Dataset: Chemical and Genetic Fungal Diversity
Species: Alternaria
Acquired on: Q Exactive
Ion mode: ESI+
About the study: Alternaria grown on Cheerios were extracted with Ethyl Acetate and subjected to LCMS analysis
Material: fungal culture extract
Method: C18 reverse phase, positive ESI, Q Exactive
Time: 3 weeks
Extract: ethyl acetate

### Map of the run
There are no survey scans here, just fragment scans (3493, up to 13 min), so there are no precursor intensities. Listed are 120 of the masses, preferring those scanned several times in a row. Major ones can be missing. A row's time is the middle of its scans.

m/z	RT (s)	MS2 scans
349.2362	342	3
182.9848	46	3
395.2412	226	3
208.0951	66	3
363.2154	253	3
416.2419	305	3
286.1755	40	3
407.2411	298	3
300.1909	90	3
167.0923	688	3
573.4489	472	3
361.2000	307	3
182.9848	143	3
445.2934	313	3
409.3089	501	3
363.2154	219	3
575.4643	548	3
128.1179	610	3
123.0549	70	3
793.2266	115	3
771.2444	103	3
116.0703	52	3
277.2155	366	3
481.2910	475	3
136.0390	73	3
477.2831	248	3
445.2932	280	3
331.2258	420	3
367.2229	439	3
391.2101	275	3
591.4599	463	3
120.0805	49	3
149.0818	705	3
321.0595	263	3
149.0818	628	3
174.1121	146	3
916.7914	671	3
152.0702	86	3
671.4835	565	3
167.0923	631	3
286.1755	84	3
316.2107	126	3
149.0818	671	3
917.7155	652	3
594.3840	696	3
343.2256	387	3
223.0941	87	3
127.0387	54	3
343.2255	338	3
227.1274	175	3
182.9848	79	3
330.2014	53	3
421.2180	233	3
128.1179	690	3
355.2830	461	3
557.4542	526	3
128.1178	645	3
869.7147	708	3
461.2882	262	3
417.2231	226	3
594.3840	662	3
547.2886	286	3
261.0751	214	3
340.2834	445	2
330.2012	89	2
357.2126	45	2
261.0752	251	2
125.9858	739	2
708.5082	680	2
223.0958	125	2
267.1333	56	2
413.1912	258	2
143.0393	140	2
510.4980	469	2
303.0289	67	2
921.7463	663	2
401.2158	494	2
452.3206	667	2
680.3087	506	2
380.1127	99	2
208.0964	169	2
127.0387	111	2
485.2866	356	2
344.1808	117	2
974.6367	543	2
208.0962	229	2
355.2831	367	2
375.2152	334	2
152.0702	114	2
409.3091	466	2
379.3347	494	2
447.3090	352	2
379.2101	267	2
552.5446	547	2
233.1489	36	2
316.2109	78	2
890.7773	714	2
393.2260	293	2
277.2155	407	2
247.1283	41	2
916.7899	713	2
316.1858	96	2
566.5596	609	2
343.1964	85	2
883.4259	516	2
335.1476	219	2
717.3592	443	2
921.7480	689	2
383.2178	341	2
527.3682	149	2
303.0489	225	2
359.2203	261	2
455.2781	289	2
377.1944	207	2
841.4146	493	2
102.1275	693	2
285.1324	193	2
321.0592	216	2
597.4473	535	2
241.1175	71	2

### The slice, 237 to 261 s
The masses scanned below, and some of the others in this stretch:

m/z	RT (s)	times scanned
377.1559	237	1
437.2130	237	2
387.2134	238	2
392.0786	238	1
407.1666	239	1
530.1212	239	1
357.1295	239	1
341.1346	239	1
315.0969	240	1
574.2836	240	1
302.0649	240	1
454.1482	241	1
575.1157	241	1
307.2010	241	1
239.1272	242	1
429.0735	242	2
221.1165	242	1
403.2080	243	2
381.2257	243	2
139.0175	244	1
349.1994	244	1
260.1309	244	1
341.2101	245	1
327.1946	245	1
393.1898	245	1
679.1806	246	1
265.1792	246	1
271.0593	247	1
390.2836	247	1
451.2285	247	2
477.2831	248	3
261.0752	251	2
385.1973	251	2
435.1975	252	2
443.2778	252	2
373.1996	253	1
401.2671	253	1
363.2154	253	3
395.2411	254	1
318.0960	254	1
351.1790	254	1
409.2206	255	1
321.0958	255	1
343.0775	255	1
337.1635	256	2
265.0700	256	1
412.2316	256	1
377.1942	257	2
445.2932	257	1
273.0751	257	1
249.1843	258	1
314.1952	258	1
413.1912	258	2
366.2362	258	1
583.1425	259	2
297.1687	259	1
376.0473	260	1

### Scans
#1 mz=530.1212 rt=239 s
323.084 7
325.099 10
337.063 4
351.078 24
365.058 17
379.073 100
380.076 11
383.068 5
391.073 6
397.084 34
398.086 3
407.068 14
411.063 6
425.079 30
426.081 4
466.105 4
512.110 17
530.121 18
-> Formula candidates: C24H24N3O9S+ 0.35. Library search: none.

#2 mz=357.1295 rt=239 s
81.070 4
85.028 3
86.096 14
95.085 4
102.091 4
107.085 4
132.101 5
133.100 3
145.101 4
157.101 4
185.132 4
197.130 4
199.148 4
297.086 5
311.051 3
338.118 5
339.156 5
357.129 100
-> Small ions: 157.101 C12H13+, 145.101 C11H13+, 133.100 C10H13+, 132.101 C6H14NO2+, 107.085 C8H11+, 102.091 C5H12NO+, 95.085 C7H11+, 86.096 C5H12N+, 85.028 C4H5O2+, 81.070 C6H9+. Formula: undetermined. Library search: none.

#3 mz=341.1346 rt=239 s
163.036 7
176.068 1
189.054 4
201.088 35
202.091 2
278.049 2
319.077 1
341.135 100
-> Ion C18H22NaO5+, likely [M+Na]+ of C18H22O5; structure open. Another ion of the same compound would help confirm this. Estimated probability 0.80.
Peak assignments:
- m/z 163.036 C7H8NaO3+ (loss of C11H14O2)
- m/z 189.054 C11H9O3+ (loss of C7H13NaO2)
- m/z 201.088 C11H14NaO2+ (loss of C7H8O3)
- m/z 341.135 C18H22NaO5+ (precursor)

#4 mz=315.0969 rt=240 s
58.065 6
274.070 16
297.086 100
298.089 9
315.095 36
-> Tentative composition C16H15N2O5+. Estimated probability 0.66.
Peak assignments:
- m/z 58.065 C3H8N+
- m/z 274.070 C14H12NO5+ (loss of C2H3N)
- m/z 297.086 C16H13N2O4+ (loss of H2O)
- m/z 315.095 C16H15N2O5+ (precursor)

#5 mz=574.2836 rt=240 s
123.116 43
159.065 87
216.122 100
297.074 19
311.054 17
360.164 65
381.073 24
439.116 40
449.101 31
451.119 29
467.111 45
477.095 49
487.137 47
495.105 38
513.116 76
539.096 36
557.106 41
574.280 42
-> Tentative composition C27H44NO12+. This scan alone may not settle the call. Much of the strong signal is not assigned to this ion.

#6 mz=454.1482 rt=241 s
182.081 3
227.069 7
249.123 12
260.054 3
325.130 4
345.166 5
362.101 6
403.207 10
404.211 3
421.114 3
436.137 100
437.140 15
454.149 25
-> Neutral losses: H2O to 436.137. Formula candidates: C16H28N3O10S+ 0.12. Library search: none.

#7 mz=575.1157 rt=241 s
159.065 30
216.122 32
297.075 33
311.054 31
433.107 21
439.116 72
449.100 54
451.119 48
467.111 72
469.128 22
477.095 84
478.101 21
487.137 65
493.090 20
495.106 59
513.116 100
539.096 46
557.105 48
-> Ion C30H23O12+, likely [M+H]+ of C30H22O12; structure open. Estimated probability 0.81.
Peak assignments:
- m/z 159.065 C7H11O4+
- m/z 297.075 C17H13O5+
- m/z 311.054 C17H11O6+
- m/z 433.107 C28H17O5+ (loss of C2H6O7)
- m/z 439.116 C27H19O6+ (loss of C3H4O6)
- m/z 449.100 C28H17O6+ (loss of C2H6O6)
- m/z 467.111 C28H19O7+ (loss of C2H4O5)
- m/z 469.128 C28H21O7+ (loss of C2H2O5)
- m/z 477.095 C29H17O7+
- m/z 487.137 C28H23O8+ (loss of C2O4)
- m/z 493.090 C29H17O8+
- m/z 495.106 C29H19O8+ (loss of CH4O4)
- m/z 513.116 C29H21O9+ (loss of CH2O3)
- m/z 539.096 C30H19O10+ (loss of 2 H2O)
- m/z 557.105 C30H21O11+ (loss of H2O)

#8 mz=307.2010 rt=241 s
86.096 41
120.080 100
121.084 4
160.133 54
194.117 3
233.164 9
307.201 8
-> Ion C17H27N2O3+, likely [M+H]+ of C17H26N2O3; structure open. Estimated probability 0.98. Class: Carboxylic acids and derivatives.
Peak assignments:
- m/z 86.096 C5H12N+
- m/z 120.080 C8H10N+ (loss of C9H17NO3)
- m/z 160.133 C8H18NO2+ (loss of C9H9NO)
- m/z 233.164 C14H21N2O+ (loss of C3H6O2)
- m/z 307.201 C17H27N2O3+ (precursor)
Chance of each structure for C17H26N2O3 [M+H]+:
- CCOC(=O)C(CC(C)C)NC(=O)C(N)Cc1ccccc1 (in silico): 0.20
- not listed: 0.80

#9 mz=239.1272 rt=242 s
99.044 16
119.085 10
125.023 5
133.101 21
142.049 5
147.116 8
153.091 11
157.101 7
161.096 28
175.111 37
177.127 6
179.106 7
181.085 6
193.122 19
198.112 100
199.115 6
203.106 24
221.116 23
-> Ion C13H19O4+, likely [M+H]+ of C13H18O4; structure open. Estimated probability 0.92.
Peak assignments:
- m/z 99.044 C5H7O2+ (loss of C8H12O2)
- m/z 119.085 C9H11+ (loss of C4H8O4)
- m/z 125.023 C6H5O3+ (loss of C7H14O)
- m/z 133.101 C10H13+ (loss of C3H6O4)
- m/z 147.116 C11H15+ (loss of C2H4O4)
- m/z 153.091 C9H13O2+ (loss of C4H6O2)
- m/z 157.101 C12H13+
- m/z 161.096 C11H13O+ (loss of C2H6O3)
- m/z 175.111 C12H15O+ (loss of CH2O2 + H2O)
- m/z 177.127 C12H17O+ (loss of CH2O3)
- m/z 179.106 C11H15O2+ (loss of C2H4O2)
- m/z 181.085 C10H13O3+ (loss of C3H6O)
- m/z 193.122 C12H17O2+ (loss of CH2O2)
- m/z 203.106 C13H15O2+ (loss of 2 H2O)
- m/z 221.116 C13H17O3+ (loss of H2O)

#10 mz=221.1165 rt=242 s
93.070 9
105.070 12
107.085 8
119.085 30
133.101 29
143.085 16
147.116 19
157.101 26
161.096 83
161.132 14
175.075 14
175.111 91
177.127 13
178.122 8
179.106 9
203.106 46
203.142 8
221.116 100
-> Elutes with scan 9, and together they fit one molecule, C13H18O4, as [M+H]+ there and [M+H-H2O]+ here. The ion is then C13H17O3+.
Peak assignments:
- m/z 93.070 C7H9+ (loss of C6H8O3)
- m/z 105.070 C8H9+ (loss of C5H8O3)
- m/z 107.085 C8H11+ (loss of C5H6O3)
- m/z 119.085 C9H11+ (loss of C4H6O3)
- m/z 133.101 C10H13+ (loss of C3H4O3)
- m/z 143.085 C11H11+ (loss of C2H6O3)
- m/z 147.116 C11H15+ (loss of C2H2O3)
- m/z 157.101 C12H13+ (loss of CH2O2 + H2O)
- m/z 161.096 C11H13O+ (loss of C2H4O2)
- m/z 175.075 C11H11O2+ (loss of C2H6O)
- m/z 175.111 C12H15O+ (loss of CH2O2)
- m/z 177.127 C12H17O+ (loss of CO2)
- m/z 179.106 C11H15O2+ (loss of C2H2O)
- m/z 203.106 C13H15O2+ (loss of H2O)
- m/z 221.116 C13H17O3+ (precursor)

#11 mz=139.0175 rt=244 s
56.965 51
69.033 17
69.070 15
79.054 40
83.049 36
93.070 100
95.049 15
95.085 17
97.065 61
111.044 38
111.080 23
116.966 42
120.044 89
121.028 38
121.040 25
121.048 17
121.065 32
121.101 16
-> Likely calcium adduct ion: CaC4H7N2O+. This scan alone may not settle the call. Estimated probability 0.77.

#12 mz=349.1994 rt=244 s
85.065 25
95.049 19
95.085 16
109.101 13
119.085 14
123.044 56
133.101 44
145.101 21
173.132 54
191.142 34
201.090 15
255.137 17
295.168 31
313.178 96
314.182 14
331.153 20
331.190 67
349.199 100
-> Ion formula C20H29O5+; adduct and structure open. Estimated probability 1.00.
Peak assignments:
- m/z 85.065 C5H9O+
- m/z 95.049 C6H7O+
- m/z 95.085 C7H11+
- m/z 109.101 C8H13+
- m/z 119.085 C9H11+
- m/z 123.044 C7H7O2+
- m/z 133.101 C10H13+
- m/z 145.101 C11H13+
- m/z 173.132 C13H17+ (loss of C7H12O5)
- m/z 191.142 C13H19O+ (loss of C7H10O4)
- m/z 201.090 C13H13O2+ (loss of C7H16O3)
- m/z 255.137 C17H19O2+
- m/z 295.168 C20H23O2+ (loss of 3 H2O)
- m/z 313.178 C20H25O3+ (loss of 2 H2O)
- m/z 331.190 C20H27O4+ (loss of H2O)
- m/z 349.199 C20H29O5+ (precursor)

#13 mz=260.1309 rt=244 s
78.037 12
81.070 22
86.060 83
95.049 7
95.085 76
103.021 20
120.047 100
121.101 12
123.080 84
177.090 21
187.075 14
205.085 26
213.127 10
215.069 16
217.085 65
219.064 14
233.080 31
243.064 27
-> Ion C12H22NO3S+, likely [M+H]+ of C12H21NO3S; structure open. Estimated probability 0.77.
Peak assignments:
- m/z 78.037 C2H8NS+ (loss of C10H14O3)
- m/z 81.070 C6H9+ (loss of C6H13NO3S)
- m/z 86.060 C4H8NO+ (loss of C8H14O2S)
- m/z 95.049 C6H7O+ (loss of C6H15NO2S)
- m/z 95.085 C7H11+ (loss of C5H11NO3S)
- m/z 103.021 C4H7OS+ (loss of C8H15NO2)
- m/z 120.047 C4H10NOS+ (loss of C8H12O2)
- m/z 121.101 C9H13+ (loss of C3H9NO3S)
- m/z 123.080 C8H11O+ (loss of C4H11NO2S)
- m/z 177.090 C11H13O2+

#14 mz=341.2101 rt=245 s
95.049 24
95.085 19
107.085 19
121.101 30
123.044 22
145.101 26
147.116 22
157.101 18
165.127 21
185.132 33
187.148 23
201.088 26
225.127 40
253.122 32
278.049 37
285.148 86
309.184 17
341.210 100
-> Neutral losses: CH4O to 309.184, C4H8 to 285.148. Small ions: 165.127 C11H17O+, 157.101 C12H13+, 147.116 C11H15+, 145.101 C11H13+, 123.044 C7H7O2+, 121.101 C9H13+, 107.085 C8H11+, 95.085 C7H11+, 95.049 C6H7O+. Formula: undetermined. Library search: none.

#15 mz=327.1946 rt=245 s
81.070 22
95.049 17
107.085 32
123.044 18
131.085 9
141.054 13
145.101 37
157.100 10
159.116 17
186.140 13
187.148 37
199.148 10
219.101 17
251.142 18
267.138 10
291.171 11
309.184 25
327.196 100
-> Formula only (level 4): ion C21H27O3+; adduct uncertain.
Peak assignments:
- m/z 81.070 C6H9+
- m/z 95.049 C6H7O+
- m/z 107.085 C8H11+
- m/z 123.044 C7H7O2+
- m/z 131.085 C10H11+ (loss of C11H16O3)
- m/z 141.054 C7H9O3+ (loss of C14H18)
- m/z 145.101 C11H13+ (loss of C10H14O3)
- m/z 157.100 C12H13+ (loss of C9H14O3)
- m/z 159.116 C12H15+ (loss of C9H12O3)
- m/z 186.140 C14H18+•
- m/z 187.148 C14H19+ (loss of C7H8O3)
- m/z 199.148 C15H19+ (loss of C6H8O3)
- m/z 219.101 C13H15O3+ (loss of C8H12)
- m/z 251.142 C18H19O+ (loss of C3H8O2)
- m/z 309.184 C21H25O2+ (loss of H2O)
- m/z 327.196 C21H27O3+ (precursor)

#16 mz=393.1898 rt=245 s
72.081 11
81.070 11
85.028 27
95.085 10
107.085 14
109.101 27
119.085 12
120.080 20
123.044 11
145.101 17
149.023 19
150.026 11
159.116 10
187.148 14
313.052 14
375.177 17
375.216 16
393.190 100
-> Small ions: 159.116 C12H15+, 145.101 C11H13+, 123.044 C7H7O2+, 120.080 C8H10N+, 119.085 C9H11+, 109.101 C8H13+, 107.085 C8H11+, 95.085 C7H11+, 85.028 C4H5O2+, 81.070 C6H9+, 72.081 C4H10N+. Formula: undetermined. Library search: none.

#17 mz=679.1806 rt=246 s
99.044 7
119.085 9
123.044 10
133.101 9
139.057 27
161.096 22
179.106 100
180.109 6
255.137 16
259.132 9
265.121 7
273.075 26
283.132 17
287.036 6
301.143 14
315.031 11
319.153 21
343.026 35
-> Small ions: 133.101 C10H13+, 123.044 C7H7O2+, 119.085 C9H11+, 99.044 C5H7O2+. Formula: undetermined. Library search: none.

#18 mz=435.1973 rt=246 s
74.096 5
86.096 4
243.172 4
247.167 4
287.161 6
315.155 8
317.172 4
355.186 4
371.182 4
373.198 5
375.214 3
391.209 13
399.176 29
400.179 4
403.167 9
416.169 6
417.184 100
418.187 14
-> Neutral losses: 2 H2O to 399.176, CO2 to 391.209. Small ions: 74.096 C4H12N+. Formula: undetermined. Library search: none.

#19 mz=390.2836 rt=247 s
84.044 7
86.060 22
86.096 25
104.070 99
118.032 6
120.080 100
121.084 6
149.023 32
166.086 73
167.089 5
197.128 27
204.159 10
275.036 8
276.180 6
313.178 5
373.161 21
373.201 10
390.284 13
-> Tentative composition C20H40NO6+. Another ion of the same compound would help confirm this. Estimated probability 0.60.
Peak assignments:
- m/z 84.044 C4H6NO+
- m/z 86.060 C4H8NO+
- m/z 86.096 C5H12N+
- m/z 104.070 C4H10NO2+
- m/z 120.080 C8H10N+
- m/z 149.023 C8H5O3+
- m/z 166.086 C9H12NO2+
- m/z 204.159 C10H22NO3+ (loss of C10H18O3)
- m/z 276.180 C13H26NO5+ (loss of C7H14O)
- m/z 390.284 C20H40NO6+ (precursor)

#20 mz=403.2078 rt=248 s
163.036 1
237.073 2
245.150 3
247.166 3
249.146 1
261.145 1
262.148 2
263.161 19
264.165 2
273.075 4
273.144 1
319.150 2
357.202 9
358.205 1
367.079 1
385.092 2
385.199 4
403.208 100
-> Ion C21H32NaO6+, likely [M+Na]+ of C21H32O6; structure open. Estimated probability 0.87.
Peak assignments:
- m/z 163.036 C7H8NaO3+
- m/z 237.073 C10H14NaO5+ (loss of C11H18O)
- m/z 245.150 C14H22NaO2+ (loss of C7H10O4)
- m/z 247.166 C14H24NaO2+ (loss of C7H8O4)
- m/z 249.146 C13H22NaO3+ (loss of C8H10O3)
- m/z 261.145 C14H22NaO3+ (loss of C7H10O3)
- m/z 263.161 C14H24NaO3+ (loss of C7H8O3)
- m/z 319.150 C16H24NaO5+ (loss of C5H8O)
- m/z 357.202 C20H30NaO4+ (loss of CH2O2)
- m/z 403.208 C21H32NaO6+ (precursor)

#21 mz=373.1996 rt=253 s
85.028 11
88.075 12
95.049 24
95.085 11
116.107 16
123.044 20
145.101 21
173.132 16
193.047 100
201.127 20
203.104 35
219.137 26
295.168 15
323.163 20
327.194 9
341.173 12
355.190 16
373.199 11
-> Ion formula C22H29O5+; adduct and structure open. Estimated probability 1.00. Class: Prenol lipids.
Peak assignments:
- m/z 85.028 C4H5O2+
- m/z 95.049 C6H7O+
- m/z 95.085 C7H11+
- m/z 123.044 C7H7O2+
- m/z 145.101 C11H13+
- m/z 173.132 C13H17+
- m/z 201.127 C14H17O+ (loss of C8H12O4)
- m/z 219.137 C14H19O2+ (loss of C8H10O3)
- m/z 295.168 C20H23O2+ (loss of C2H6O3)
- m/z 323.163 C21H23O3+
- m/z 327.194 C21H27O3+ (loss of CH2O2)
- m/z 341.173 C21H25O4+ (loss of CH4O)
- m/z 355.190 C22H27O4+ (loss of H2O)
- m/z 373.199 C22H29O5+ (precursor)

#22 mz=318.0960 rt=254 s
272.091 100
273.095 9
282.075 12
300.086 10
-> Ion formula C16H16NO6+; adduct and structure open. Estimated probability 1.00.
Peak assignments:
- m/z 272.091 C15H14NO4+ (loss of CH2O2)
- m/z 282.075 C16H12NO4+ (loss of 2 H2O)
- m/z 300.086 C16H14NO5+ (loss of H2O)

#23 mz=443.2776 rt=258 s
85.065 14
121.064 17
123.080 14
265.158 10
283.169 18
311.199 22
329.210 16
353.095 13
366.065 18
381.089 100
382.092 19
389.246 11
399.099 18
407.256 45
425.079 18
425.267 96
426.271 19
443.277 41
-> Ion C27H39O5+, likely [M+H]+ of C27H38O5; structure open. Estimated probability 0.71.
Peak assignments:
- m/z 85.065 C5H9O+
- m/z 121.064 C8H9O+
- m/z 123.080 C8H11O+
- m/z 265.158 C19H21O+ (loss of C8H18O4)
- m/z 283.169 C19H23O2+ (loss of C8H16O3)
- m/z 311.199 C21H27O2+ (loss of C6H12O3)
- m/z 329.210 C21H29O3+ (loss of C6H10O2)
- m/z 389.246 C27H33O2+ (loss of 3 H2O)
- m/z 407.256 C27H35O3+ (loss of 2 H2O)
- m/z 425.267 C27H37O4+ (loss of H2O)
- m/z 443.277 C27H39O5+ (precursor)

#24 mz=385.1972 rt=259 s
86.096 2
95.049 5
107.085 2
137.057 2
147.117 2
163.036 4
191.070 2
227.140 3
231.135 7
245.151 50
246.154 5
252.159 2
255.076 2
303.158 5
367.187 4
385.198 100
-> Ion C21H30NaO5+, likely [M+Na]+ of C21H30O5; structure open. Estimated probability 0.79.
Peak assignments:
- m/z 95.049 C6H7O+
- m/z 137.057 C6H10NaO2+
- m/z 163.036 C7H8NaO3+
- m/z 227.140 C14H20NaO+ (loss of C7H10O4)
- m/z 231.135 C13H20NaO2+ (loss of C8H10O3)
- m/z 245.151 C14H22NaO2+ (loss of C7H8O3)
- m/z 303.158 C18H23O4+ (loss of C3H7NaO)
- m/z 367.187 C21H28NaO4+ (loss of H2O)
- m/z 385.198 C21H30NaO5+ (precursor)

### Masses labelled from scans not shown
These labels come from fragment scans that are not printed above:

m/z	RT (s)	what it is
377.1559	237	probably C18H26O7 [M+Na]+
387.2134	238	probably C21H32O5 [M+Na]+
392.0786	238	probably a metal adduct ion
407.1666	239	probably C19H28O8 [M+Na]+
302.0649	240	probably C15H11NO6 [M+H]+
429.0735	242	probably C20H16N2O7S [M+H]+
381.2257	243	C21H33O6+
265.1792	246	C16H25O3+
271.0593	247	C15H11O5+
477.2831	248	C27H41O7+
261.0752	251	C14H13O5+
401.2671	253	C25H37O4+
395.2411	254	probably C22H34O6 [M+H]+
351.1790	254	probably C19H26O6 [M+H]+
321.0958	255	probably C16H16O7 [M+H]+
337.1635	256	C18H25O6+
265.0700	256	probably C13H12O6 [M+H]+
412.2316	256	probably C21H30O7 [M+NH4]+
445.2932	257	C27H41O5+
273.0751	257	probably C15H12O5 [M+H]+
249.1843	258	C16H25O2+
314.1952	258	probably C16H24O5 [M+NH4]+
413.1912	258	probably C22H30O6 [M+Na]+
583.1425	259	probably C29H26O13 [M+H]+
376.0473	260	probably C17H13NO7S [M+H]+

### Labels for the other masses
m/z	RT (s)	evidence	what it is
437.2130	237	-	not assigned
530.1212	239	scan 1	not assigned
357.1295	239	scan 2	not assigned
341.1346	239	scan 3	probably C18H22O5 [M+Na]+
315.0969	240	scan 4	tentatively C16H15N2O5+
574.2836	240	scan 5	tentatively C27H44NO12+ (the spectrum may be mixed)
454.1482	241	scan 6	not assigned
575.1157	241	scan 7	probably C30H22O12 [M+H]+
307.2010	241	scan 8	probably C17H26N2O3 [M+H]+
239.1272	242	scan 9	probably C13H18O4 [M+H]+
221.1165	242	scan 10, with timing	probably [M+H-H2O]+ of the molecule that gives 239.1272 (C13H18O4)
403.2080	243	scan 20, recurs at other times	probably C21H32O6 [M+Na]+ (perhaps background, or a peak's tail)
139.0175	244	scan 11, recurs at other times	probably a calcium adduct ion (perhaps background, or a peak's tail)
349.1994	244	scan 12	C20H29O5+
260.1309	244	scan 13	probably C12H21NO3S [M+H]+
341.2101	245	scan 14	not assigned
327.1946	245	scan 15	C21H27O3+
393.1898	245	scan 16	not assigned
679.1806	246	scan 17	not assigned
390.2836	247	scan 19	tentatively C20H40NO6+
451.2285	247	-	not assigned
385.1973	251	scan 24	probably C21H30O5 [M+Na]+
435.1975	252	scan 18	not assigned
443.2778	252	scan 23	probably C27H38O5 [M+H]+
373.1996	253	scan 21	C22H29O5+
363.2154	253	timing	probably [M+H]+ of the molecule that gives 385.1973 (C21H30O5)
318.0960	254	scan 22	C16H16NO6+
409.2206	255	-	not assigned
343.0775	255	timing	probably [M+Na]+ of the molecule that gives 321.0958 (C16H16O7)
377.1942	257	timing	probably [M+H-H2O]+ of the molecule that gives 412.2316 (C21H30O7)
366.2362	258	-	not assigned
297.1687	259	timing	probably [M+H]+ of the molecule that gives 314.1952 (C16H24O5)

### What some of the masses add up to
- At 242 s, 2 masses probably come from one molecule, C13H18O4: 239.1272 [M+H]+ and 221.1165 [M+H-H2O]+.
- At 251 s, 2 masses probably come from one molecule, C21H30O5: 385.1973 [M+Na]+ and 363.2154 [M+H]+.
- At 255 s, 2 masses probably come from one molecule, C16H16O7: 321.0958 [M+H]+ and 343.0775 [M+Na]+.
- At 256 s, 2 masses probably come from one molecule, C21H30O7: 412.2316 [M+NH4]+ and 377.1942 [M+H-H2O]+.
- At 258 s, 2 masses probably come from one molecule, C16H24O5: 314.1952 [M+NH4]+ and 297.1687 [M+H]+.